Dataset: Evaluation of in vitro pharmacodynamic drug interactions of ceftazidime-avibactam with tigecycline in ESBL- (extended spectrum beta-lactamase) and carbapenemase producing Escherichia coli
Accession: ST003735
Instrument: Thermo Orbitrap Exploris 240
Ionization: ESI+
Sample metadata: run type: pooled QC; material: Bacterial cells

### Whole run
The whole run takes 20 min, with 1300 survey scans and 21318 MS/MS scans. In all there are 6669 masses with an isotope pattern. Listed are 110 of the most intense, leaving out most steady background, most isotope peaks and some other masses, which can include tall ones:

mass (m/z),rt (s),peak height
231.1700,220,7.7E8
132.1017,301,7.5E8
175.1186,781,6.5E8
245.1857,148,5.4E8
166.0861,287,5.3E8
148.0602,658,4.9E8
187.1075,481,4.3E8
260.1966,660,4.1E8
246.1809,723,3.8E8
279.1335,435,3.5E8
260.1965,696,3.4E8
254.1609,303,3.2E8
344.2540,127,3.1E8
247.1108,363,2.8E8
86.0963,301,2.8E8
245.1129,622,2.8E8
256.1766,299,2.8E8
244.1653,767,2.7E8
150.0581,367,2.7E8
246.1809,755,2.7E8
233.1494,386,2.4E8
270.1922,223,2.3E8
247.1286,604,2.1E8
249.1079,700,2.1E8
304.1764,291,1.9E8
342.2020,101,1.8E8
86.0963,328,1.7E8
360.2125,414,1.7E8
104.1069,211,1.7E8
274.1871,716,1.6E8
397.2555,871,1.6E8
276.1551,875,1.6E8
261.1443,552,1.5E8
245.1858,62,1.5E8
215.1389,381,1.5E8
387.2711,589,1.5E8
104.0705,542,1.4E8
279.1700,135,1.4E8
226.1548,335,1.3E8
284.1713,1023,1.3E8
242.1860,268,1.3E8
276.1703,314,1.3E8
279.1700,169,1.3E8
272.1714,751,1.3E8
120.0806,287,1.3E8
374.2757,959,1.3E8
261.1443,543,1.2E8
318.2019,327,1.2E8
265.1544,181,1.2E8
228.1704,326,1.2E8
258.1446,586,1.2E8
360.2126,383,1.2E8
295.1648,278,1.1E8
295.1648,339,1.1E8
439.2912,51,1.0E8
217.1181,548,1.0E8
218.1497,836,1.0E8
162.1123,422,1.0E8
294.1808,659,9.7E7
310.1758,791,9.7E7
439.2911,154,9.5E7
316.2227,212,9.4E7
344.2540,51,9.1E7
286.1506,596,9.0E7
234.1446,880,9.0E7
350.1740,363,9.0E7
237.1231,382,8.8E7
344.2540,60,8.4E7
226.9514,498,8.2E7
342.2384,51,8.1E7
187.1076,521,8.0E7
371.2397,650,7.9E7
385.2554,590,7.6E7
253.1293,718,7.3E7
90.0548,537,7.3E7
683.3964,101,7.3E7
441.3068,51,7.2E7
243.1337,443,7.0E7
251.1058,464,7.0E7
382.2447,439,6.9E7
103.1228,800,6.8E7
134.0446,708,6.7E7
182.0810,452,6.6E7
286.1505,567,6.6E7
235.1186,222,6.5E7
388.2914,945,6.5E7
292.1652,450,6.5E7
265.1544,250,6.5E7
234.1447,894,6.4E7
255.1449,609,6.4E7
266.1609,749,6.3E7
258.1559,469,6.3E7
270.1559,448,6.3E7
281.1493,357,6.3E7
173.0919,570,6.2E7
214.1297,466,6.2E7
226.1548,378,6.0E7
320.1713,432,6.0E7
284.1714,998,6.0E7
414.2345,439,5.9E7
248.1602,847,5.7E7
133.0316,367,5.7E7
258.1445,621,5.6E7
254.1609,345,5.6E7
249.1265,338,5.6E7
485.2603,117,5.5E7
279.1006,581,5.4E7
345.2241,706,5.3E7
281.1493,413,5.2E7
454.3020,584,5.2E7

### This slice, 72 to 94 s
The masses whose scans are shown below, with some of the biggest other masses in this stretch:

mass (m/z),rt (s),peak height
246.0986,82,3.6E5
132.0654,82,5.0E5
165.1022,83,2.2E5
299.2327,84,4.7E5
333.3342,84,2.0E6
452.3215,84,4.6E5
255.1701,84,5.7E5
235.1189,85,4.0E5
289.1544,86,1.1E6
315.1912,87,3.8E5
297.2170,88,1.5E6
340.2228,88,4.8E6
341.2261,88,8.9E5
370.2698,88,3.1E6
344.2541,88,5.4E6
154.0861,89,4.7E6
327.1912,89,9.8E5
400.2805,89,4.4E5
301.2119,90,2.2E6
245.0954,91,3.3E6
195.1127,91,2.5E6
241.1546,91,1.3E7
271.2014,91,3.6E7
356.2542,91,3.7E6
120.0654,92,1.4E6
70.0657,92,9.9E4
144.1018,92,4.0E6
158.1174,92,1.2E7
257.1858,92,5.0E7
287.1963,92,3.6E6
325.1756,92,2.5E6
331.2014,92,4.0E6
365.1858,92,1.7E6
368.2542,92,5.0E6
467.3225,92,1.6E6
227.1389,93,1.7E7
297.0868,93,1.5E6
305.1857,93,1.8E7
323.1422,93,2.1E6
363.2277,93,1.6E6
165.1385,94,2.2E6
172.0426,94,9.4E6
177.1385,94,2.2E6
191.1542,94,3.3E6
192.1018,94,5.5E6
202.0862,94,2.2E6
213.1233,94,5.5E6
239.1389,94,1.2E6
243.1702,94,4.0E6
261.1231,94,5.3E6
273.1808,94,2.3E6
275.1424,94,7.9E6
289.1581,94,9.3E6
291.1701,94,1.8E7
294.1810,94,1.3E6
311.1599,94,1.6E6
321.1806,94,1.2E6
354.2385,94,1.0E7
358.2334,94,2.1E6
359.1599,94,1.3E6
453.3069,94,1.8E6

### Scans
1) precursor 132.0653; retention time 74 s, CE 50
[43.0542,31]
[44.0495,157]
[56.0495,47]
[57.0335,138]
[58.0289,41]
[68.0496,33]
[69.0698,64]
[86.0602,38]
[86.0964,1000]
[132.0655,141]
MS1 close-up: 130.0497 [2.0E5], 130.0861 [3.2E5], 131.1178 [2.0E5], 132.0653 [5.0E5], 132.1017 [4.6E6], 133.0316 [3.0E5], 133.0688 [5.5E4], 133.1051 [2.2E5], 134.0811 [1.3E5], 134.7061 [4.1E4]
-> Composition C5H10NO3+; not identified further. Much of the strong signal is not assigned to this ion. The spectrum may be mixed.

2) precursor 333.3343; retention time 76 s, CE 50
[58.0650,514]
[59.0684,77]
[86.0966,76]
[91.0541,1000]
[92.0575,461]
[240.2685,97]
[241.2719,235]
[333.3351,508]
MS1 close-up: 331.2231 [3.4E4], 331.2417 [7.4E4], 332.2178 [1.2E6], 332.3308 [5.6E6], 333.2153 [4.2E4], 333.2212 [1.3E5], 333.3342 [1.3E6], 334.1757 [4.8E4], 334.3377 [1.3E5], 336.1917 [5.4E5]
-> Likely Benzyl-dimethyl-tetradecylammonium, CCCCCCCCCCCCCC[N+](C)(C)Cc1ccccc1 or a close isomer (C23H42N, [M]+). The selected precursor is its M+1 isotope peak.

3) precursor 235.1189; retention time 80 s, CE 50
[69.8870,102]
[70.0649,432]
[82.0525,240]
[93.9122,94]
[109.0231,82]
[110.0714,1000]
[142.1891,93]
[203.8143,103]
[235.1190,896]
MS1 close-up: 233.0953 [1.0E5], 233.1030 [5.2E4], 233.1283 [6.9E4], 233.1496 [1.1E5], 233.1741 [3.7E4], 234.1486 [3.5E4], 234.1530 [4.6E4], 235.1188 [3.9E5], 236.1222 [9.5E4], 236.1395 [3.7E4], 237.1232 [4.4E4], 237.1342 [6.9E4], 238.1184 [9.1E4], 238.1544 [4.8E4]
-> Likely Cyclo(his-pro), O=C1C(Cc2cnc[nH]2)N=C(O)C2CCCN12 (C11H14N4O2, [M+H]+).
Assigned peaks:
- 70.0649 C4H8N+ pyrrolinium (proline/pyrrolidine immonium)
- 110.0714 C5H8N3+ histidine immonium
- 235.1190 C11H15N4O2+ precursor
Candidates for C11H14N4O2 [M+H]+, with the chance of each:
- Cyclo(his-pro), O=C1C(Cc2cnc[nH]2)N=C(O)C2CCCN12 82%
- something else 18%

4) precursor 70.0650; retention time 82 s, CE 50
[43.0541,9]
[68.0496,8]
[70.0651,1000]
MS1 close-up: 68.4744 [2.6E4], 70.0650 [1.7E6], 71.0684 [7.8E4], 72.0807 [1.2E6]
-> Composition C4H8N+; not identified further.
Assigned peaks:
- 43.0541 C3H7+ (HCN lost)
- 70.0651 C4H8N+ precursor

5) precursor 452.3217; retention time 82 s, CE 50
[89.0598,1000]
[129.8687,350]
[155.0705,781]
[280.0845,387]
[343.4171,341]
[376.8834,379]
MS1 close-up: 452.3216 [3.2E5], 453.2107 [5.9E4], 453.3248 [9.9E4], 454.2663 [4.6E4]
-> Tentatively Bis[2-(2-butoxyethoxy)ethyl] hexandioate, CCCCOCCOCCOC(=O)CCCCC(=O)OCCOCCOCCCC (C22H42O8, [M+NH4]+). This scan alone may not settle the call.
Assigned peaks:
- 89.0598 C4H9O2+
- 155.0705 C8H11O3+
Candidates for C22H42O8 [M+NH4]+, with the chance of each:
- Bis[2-(2-butoxyethoxy)ethyl] hexandioate, CCCCOCCOCCOC(=O)CCCCC(=O)OCCOCCOCCCC 68%
- bis[2-[2-(2-methylpropoxy)ethoxy]ethyl] hexanedioate, CC(C)COCCOCCOC(=O)CCCCC(=O)OCCOCCOCC(C)C 4%
- something else 28%

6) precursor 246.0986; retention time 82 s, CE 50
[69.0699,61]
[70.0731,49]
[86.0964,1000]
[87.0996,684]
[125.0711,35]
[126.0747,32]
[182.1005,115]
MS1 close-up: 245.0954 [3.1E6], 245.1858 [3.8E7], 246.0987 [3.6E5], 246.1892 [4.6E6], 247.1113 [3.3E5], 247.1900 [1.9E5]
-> C10H17N2O3S+; most likely C10H16N2O3S as [M+H]+. No structure assigned. Likely class: Carboxylic acids and derivatives. The selected precursor is its M+1 isotope peak. The spectrum may be mixed.

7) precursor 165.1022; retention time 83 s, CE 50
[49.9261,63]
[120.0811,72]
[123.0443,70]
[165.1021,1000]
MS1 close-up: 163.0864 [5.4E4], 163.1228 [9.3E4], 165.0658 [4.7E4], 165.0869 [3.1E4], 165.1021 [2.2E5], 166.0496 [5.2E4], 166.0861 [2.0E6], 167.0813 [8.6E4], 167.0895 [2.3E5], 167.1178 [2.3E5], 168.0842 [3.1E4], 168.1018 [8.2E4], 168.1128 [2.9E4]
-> Tentative composition C9H13N2O+.

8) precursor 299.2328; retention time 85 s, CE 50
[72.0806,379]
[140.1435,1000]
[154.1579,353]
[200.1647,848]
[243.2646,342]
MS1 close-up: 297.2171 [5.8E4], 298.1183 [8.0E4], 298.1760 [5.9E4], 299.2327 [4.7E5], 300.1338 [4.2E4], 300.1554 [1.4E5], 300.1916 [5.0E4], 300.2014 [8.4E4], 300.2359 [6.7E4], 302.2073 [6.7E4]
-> C16H31N2O3+; most likely C16H30N2O3 as [M+H]+. No structure assigned.
Assigned peaks:
- 72.0806 C4H10N+
- 140.1435 C9H18N+ (C7H13NO3 lost)
- 200.1647 C11H22NO2+ (C5H9NO lost)

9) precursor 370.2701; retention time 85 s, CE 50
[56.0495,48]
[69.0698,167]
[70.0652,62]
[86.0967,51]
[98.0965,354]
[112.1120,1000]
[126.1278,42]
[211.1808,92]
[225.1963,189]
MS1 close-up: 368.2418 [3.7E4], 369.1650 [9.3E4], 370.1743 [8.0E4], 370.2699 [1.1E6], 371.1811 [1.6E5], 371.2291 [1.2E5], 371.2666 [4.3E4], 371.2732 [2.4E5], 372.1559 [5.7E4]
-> C19H36N3O4+; most likely C19H35N3O4 as [M+H]+. No structure assigned.
Assigned peaks:
- 56.0495 C3H6N+
- 69.0698 C5H9+
- 70.0652 C4H8N+
- 86.0967 C5H12N+
- 98.0965 C6H12N+
- 112.1120 C7H14N+
- 126.1278 C8H16N+
- 211.1808 C12H23N2O+ (C7H13NO3 lost)
- 225.1963 C13H25N2O+ (C6H11NO3 lost)

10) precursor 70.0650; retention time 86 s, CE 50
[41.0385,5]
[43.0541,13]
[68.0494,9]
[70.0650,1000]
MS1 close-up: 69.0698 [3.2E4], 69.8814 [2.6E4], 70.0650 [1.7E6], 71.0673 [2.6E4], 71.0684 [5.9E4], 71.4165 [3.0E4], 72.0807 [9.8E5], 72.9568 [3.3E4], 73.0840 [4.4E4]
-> Composition C4H8N+; not identified further.
Assigned peaks:
- 41.0385 C3H5+ (CH3N lost)
- 43.0541 C3H7+ (HCN lost)
- 70.0650 C4H8N+ precursor

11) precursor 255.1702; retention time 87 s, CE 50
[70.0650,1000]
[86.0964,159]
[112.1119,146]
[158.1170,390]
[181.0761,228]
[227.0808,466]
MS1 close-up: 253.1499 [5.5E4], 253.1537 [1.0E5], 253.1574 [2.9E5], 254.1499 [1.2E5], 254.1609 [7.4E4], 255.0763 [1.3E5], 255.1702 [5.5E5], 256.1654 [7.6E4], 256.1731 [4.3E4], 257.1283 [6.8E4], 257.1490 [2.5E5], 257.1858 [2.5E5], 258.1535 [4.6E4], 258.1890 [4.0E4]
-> C13H23N2O3+; most likely C13H22N2O3 as [M+H]+. No structure assigned. Likely class: Carboxylic acids and derivatives.
Assigned peaks:
- 70.0650 C4H8N+ (C9H15NO3 lost)
- 86.0964 C5H12N+ (C8H11NO3 lost)
- 112.1119 C7H14N+ (C6H9NO3 lost)
- 158.1170 C8H16NO2+ (C5H7NO lost)
Candidates for C13H22N2O3 [M+H]+, with the chance of each:
- O=C(NC1(C(=O)O)CCCCCC1)C1CCCN1 6%
- CCC1CCN(C(=O)C2CCCN2)C(C(=O)O)C1 5%
- 2-cyclohexyl-2-(pyrrolidine-2-carbonylamino)acetic acid, O=C(NC(C(=O)O)C1CCCCC1)C1CCCN1 4%
- something else 85%

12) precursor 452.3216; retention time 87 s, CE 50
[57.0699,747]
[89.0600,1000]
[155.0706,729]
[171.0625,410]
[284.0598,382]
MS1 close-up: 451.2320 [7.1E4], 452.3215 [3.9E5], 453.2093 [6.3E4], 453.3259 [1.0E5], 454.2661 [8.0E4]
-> Likely Bis[2-(2-butoxyethoxy)ethyl] hexandioate, CCCCOCCOCCOC(=O)CCCCC(=O)OCCOCCOCCCC or a close isomer (C22H42O8, [M+NH4]+).
Assigned peaks:
- 57.0699 C4H9+
- 89.0600 C4H9O2+
- 155.0706 C8H11O3+
Candidates for C22H42O8 [M+NH4]+, with the chance of each:
- Bis[2-(2-butoxyethoxy)ethyl] hexandioate, CCCCOCCOCCOC(=O)CCCCC(=O)OCCOCCOCCCC 42%
- CCCCCCCCCCCC(=O)OCC(O)C1OCC(OCCO)C1OCCO 12%
- CCCCCCCOC(=O)OCCOCCOCCOC(=O)OCCCCCCC 4%
- something else 42%

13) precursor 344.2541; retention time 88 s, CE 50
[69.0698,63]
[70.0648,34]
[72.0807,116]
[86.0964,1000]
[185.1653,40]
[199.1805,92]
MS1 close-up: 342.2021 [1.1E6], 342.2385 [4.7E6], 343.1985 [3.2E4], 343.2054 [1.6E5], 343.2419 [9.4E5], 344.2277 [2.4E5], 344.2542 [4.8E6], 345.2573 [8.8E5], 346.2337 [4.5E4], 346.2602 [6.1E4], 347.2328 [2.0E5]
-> C17H34N3O4+; most likely C17H33N3O4 as [M+H]+. No structure assigned.
Assigned peaks:
- 69.0698 C5H9+
- 72.0807 C4H10N+
- 86.0964 C5H12N+
- 199.1805 C11H23N2O+ (C6H11NO3 lost)
Candidates for C17H33N3O4 [M+H]+, with the chance of each:
- Ile-Ile-Val, CCC(C)C(N)C(=O)NC(C(=O)NC(C(=O)O)C(C)C)C(C)CC 18%
- Leu-Ile-Val, CCC(C)C(NC(=O)C(N)CC(C)C)C(=O)NC(C(=O)O)C(C)C 7%
- Ile-Leu-Val, CCC(C)C(N)C(=O)NC(CC(C)C)C(=O)NC(C(=O)O)C(C)C 7%
- Leu-Leu-Val, CC(C)CC(N)C(=O)NC(CC(C)C)C(=O)NC(C(=O)O)C(C)C 5%
- something else 63%

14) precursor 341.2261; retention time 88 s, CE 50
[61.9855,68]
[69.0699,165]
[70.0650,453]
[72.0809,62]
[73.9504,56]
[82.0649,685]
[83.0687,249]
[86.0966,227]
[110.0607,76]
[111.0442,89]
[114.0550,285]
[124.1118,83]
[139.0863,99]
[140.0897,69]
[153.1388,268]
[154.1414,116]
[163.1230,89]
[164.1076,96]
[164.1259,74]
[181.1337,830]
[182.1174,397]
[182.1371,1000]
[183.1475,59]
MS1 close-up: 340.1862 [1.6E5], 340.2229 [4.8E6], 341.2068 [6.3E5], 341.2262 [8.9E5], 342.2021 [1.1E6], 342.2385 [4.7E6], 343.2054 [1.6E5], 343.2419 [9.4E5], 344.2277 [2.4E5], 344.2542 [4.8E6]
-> C17H30N3O4+; most likely C17H29N3O4 as [M+H]+. No structure assigned. The selected precursor is its M+1 isotope peak.

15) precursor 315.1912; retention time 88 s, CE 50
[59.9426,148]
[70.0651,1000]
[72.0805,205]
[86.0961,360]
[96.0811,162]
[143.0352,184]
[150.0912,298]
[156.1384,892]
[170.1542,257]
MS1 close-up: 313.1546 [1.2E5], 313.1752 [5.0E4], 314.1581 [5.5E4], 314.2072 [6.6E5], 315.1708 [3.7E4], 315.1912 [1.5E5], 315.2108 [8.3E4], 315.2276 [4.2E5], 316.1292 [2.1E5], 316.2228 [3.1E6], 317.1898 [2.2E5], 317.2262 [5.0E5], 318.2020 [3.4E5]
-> C15H27N2O5+; most likely C15H26N2O5 as [M+H]+. No structure assigned. Likely class: Carboxylic acids and derivatives. The spectrum may be mixed.
Assigned peaks:
- 70.0651 C4H8N+
- 72.0805 C4H10N+
- 86.0961 C5H12N+
- 96.0811 C6H10N+
- 150.0912 C9H12NO+ (C6H15NO4 lost)
- 156.1384 C9H18NO+ (C6H9NO4 lost)
- 170.1542 C10H20NO+ (C5H7NO4 lost)

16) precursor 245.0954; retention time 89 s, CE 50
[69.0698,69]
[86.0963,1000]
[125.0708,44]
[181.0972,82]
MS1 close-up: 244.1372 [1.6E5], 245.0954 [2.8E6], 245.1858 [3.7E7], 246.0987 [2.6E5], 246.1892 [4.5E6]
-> C10H17N2O3S+; most likely C10H16N2O3S as [M+H]+. No structure assigned. The spectrum may be mixed.
Assigned peaks:
- 69.0698 C5H9+ (C5H8N2O3S lost)
- 86.0963 C5H12N+ (C5H5NO3S lost)
- 125.0708 C6H9N2O+ (C4H8O2S lost)
- 181.0972 C9H13N2O2+ (CH4OS lost)
Candidates for C10H16N2O3S [M+H]+, with the chance of each:
- Cyclo(L-Pro-OMet), C[S+]([O-])CCC1NC(=O)C2CCCN2C1=O 15%
- something else 85%

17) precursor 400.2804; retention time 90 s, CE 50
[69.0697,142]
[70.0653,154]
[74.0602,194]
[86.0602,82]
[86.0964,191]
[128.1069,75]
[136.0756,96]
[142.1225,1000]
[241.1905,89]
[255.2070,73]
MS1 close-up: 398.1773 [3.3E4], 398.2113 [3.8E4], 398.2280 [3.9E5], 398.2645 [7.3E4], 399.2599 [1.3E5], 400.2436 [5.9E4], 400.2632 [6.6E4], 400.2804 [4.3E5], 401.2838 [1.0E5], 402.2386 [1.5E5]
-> Level 4: C20H37N3O5 | [M+H]+.
Assigned peaks:
- 69.0697 C5H9+
- 70.0653 C4H8N+
- 74.0602 C3H8NO+
- 86.0602 C4H8NO+
- 86.0964 C5H12N+
- 128.1069 C7H14NO+
- 136.0756 C8H10NO+
- 142.1225 C8H16NO+
- 241.1905 C13H25N2O2+ (C7H13NO3 lost)
- 255.2070 C14H27N2O2+ (C6H11NO3 lost)

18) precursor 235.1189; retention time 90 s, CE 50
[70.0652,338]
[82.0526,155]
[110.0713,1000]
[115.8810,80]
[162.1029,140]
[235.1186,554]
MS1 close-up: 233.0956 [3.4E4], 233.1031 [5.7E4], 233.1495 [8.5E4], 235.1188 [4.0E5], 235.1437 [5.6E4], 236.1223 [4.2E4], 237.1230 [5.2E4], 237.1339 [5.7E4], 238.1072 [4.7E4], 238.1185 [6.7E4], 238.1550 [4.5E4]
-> Likely Cyclo(his-pro), O=C1C(Cc2cnc[nH]2)N=C(O)C2CCCN12 (C11H14N4O2, [M+H]+).
Assigned peaks:
- 70.0652 C4H8N+ pyrrolinium (proline/pyrrolidine immonium)
- 110.0713 C5H8N3+ histidine immonium
- 162.1029 C9H12N3+ (C2H3NO2 lost)
- 235.1186 C11H15N4O2+ precursor
Candidates for C11H14N4O2 [M+H]+, with the chance of each:
- Cyclo(his-pro), O=C1C(Cc2cnc[nH]2)N=C(O)C2CCCN12 85%
- something else 15%

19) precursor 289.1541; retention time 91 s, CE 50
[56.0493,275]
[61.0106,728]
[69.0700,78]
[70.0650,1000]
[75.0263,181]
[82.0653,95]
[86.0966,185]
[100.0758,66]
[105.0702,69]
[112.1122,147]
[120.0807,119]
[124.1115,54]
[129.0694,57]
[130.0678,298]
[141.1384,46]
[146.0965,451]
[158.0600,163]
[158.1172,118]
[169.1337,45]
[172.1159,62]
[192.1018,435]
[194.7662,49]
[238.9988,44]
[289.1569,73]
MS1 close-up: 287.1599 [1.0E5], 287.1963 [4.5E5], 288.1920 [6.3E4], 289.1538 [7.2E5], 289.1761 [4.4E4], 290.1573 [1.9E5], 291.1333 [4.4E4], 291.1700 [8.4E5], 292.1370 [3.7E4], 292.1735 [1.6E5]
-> C16H21N2O3+; most likely C16H20N2O3 as [M+H]+. No structure assigned. Likely class: Carboxylic acids and derivatives. This scan alone may not settle the call.
Assigned peaks:
- 56.0493 C3H6N+
- 69.0700 C5H9+
- 70.0650 C4H8N+
- 82.0653 C5H8N+
- 86.0966 C5H12N+
- 100.0758 C5H10NO+ (C11H11NO2 lost)
- 105.0702 C8H9+ (C8H12N2O3 lost)
- 112.1122 C7H14N+ (C9H7NO3 lost)
- 120.0807 C8H10N+ (C8H11NO3 lost)
- 124.1115 C8H14N+ (C8H7NO3 lost)
- 129.0694 C10H9+ (C6H12N2O3 lost)
- 141.1384 C8H17N2+ (C8H4O3 lost)
- 146.0965 C10H12N+ (C6H9NO3 lost)
- 158.0600 C10H8NO+ (C6H13NO2 lost)
- 158.1172 C8H16NO2+ (C8H5NO lost)
- 169.1337 C9H17N2O+ (C7H4O2 lost)
- 192.1018 C11H14NO2+ (C5H7NO lost)
- 289.1569 C16H21N2O3+ precursor

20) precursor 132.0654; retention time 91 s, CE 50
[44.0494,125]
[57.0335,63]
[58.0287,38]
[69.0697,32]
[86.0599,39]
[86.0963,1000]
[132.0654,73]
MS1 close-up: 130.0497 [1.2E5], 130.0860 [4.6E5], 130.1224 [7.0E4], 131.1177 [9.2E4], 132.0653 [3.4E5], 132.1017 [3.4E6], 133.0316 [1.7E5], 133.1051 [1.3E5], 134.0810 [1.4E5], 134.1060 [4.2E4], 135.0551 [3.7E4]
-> Composition C5H10NO3+; not identified further. Much of the strong signal is not assigned to this ion. The spectrum may be mixed.

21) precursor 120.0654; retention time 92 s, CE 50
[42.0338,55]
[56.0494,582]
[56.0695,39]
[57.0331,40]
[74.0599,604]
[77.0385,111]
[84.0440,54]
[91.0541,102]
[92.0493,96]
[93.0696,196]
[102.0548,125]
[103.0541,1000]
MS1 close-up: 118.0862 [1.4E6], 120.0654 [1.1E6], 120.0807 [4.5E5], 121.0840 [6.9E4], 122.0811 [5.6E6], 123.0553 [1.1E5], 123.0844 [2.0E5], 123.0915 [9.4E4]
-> Composition C4H10NO3+; not identified further.

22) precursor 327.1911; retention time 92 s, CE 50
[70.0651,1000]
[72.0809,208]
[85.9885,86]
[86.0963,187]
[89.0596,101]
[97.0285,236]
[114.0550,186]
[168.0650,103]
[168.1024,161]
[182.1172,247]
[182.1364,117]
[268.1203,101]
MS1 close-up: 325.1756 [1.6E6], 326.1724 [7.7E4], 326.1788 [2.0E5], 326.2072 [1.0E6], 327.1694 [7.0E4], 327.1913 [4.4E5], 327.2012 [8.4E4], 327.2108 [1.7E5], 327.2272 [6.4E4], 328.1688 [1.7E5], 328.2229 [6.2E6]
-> Tentative composition C16H27N2O5+.
Assigned peaks:
- 70.0651 C4H8N+
- 72.0809 C4H10N+
- 86.0963 C5H12N+
- 89.0596 C4H9O2+
- 97.0285 C5H5O2+
- 114.0550 C5H8NO2+
- 168.0650 C8H10NO3+ (C8H17NO2 lost)
- 168.1024 C9H14NO2+ (C7H13NO3 lost)
- 182.1172 C10H16NO2+ (C6H11NO3 lost)

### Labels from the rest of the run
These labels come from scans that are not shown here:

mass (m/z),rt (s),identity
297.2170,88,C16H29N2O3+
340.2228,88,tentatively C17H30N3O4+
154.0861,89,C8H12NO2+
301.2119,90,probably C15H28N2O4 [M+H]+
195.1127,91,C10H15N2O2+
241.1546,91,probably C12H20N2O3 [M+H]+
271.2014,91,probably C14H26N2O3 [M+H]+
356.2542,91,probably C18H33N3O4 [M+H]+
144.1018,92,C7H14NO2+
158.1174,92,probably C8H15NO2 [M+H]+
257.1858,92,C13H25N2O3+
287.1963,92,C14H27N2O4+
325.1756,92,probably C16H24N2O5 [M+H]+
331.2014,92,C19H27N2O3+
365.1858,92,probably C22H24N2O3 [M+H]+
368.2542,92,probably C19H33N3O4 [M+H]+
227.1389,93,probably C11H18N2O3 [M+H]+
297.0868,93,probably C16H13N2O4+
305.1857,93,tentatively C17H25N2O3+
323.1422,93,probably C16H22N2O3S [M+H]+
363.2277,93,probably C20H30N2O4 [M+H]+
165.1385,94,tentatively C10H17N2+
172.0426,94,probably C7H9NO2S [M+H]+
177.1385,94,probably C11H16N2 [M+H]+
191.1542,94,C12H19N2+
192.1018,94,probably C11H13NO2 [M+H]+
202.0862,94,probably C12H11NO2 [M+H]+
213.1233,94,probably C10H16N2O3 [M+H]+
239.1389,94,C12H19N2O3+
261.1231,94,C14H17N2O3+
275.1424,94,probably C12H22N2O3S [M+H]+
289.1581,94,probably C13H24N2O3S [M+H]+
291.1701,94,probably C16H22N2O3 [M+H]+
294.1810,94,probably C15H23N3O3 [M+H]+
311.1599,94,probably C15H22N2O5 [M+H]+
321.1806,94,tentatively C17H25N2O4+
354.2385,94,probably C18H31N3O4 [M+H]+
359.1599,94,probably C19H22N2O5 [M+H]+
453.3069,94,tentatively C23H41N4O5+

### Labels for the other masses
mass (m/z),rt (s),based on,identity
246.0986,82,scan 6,perhaps an isotope peak of C10H17N2O3S+
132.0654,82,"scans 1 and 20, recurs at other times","probably C5H10NO3+ (the spectrum may be mixed) (perhaps background, or a peak's tail)"
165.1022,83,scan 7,tentatively C9H13N2O+
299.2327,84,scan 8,probably C16H30N2O3 [M+H]+
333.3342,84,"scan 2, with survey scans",probably an isotope peak of 332.3309
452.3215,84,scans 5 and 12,"likely Bis[2-(2-butoxyethoxy)ethyl] hexandioate or an isomer, C22H42O8 [M+NH4]+, usually a lab contaminant"
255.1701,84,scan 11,probably C13H22N2O3 [M+H]+
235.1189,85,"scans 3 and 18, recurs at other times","likely Cyclo(his-pro), C11H14N4O2 [M+H]+ (perhaps background, or a peak's tail)"
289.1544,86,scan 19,probably C16H20N2O3 [M+H]+
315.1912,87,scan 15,probably C15H26N2O5 [M+H]+ (the spectrum may be mixed)
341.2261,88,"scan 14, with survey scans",probably an isotope peak of 340.2228
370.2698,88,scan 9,probably C19H35N3O4 [M+H]+
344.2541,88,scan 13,probably C17H33N3O4 [M+H]+
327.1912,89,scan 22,tentatively C16H27N2O5+
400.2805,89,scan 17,probably C20H37N3O5 [M+H]+
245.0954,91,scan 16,probably C10H16N2O3S [M+H]+ (the spectrum may be mixed)
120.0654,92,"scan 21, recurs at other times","probably C4H10NO3+ (perhaps background, or a peak's tail)"
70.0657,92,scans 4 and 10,C4H8N+
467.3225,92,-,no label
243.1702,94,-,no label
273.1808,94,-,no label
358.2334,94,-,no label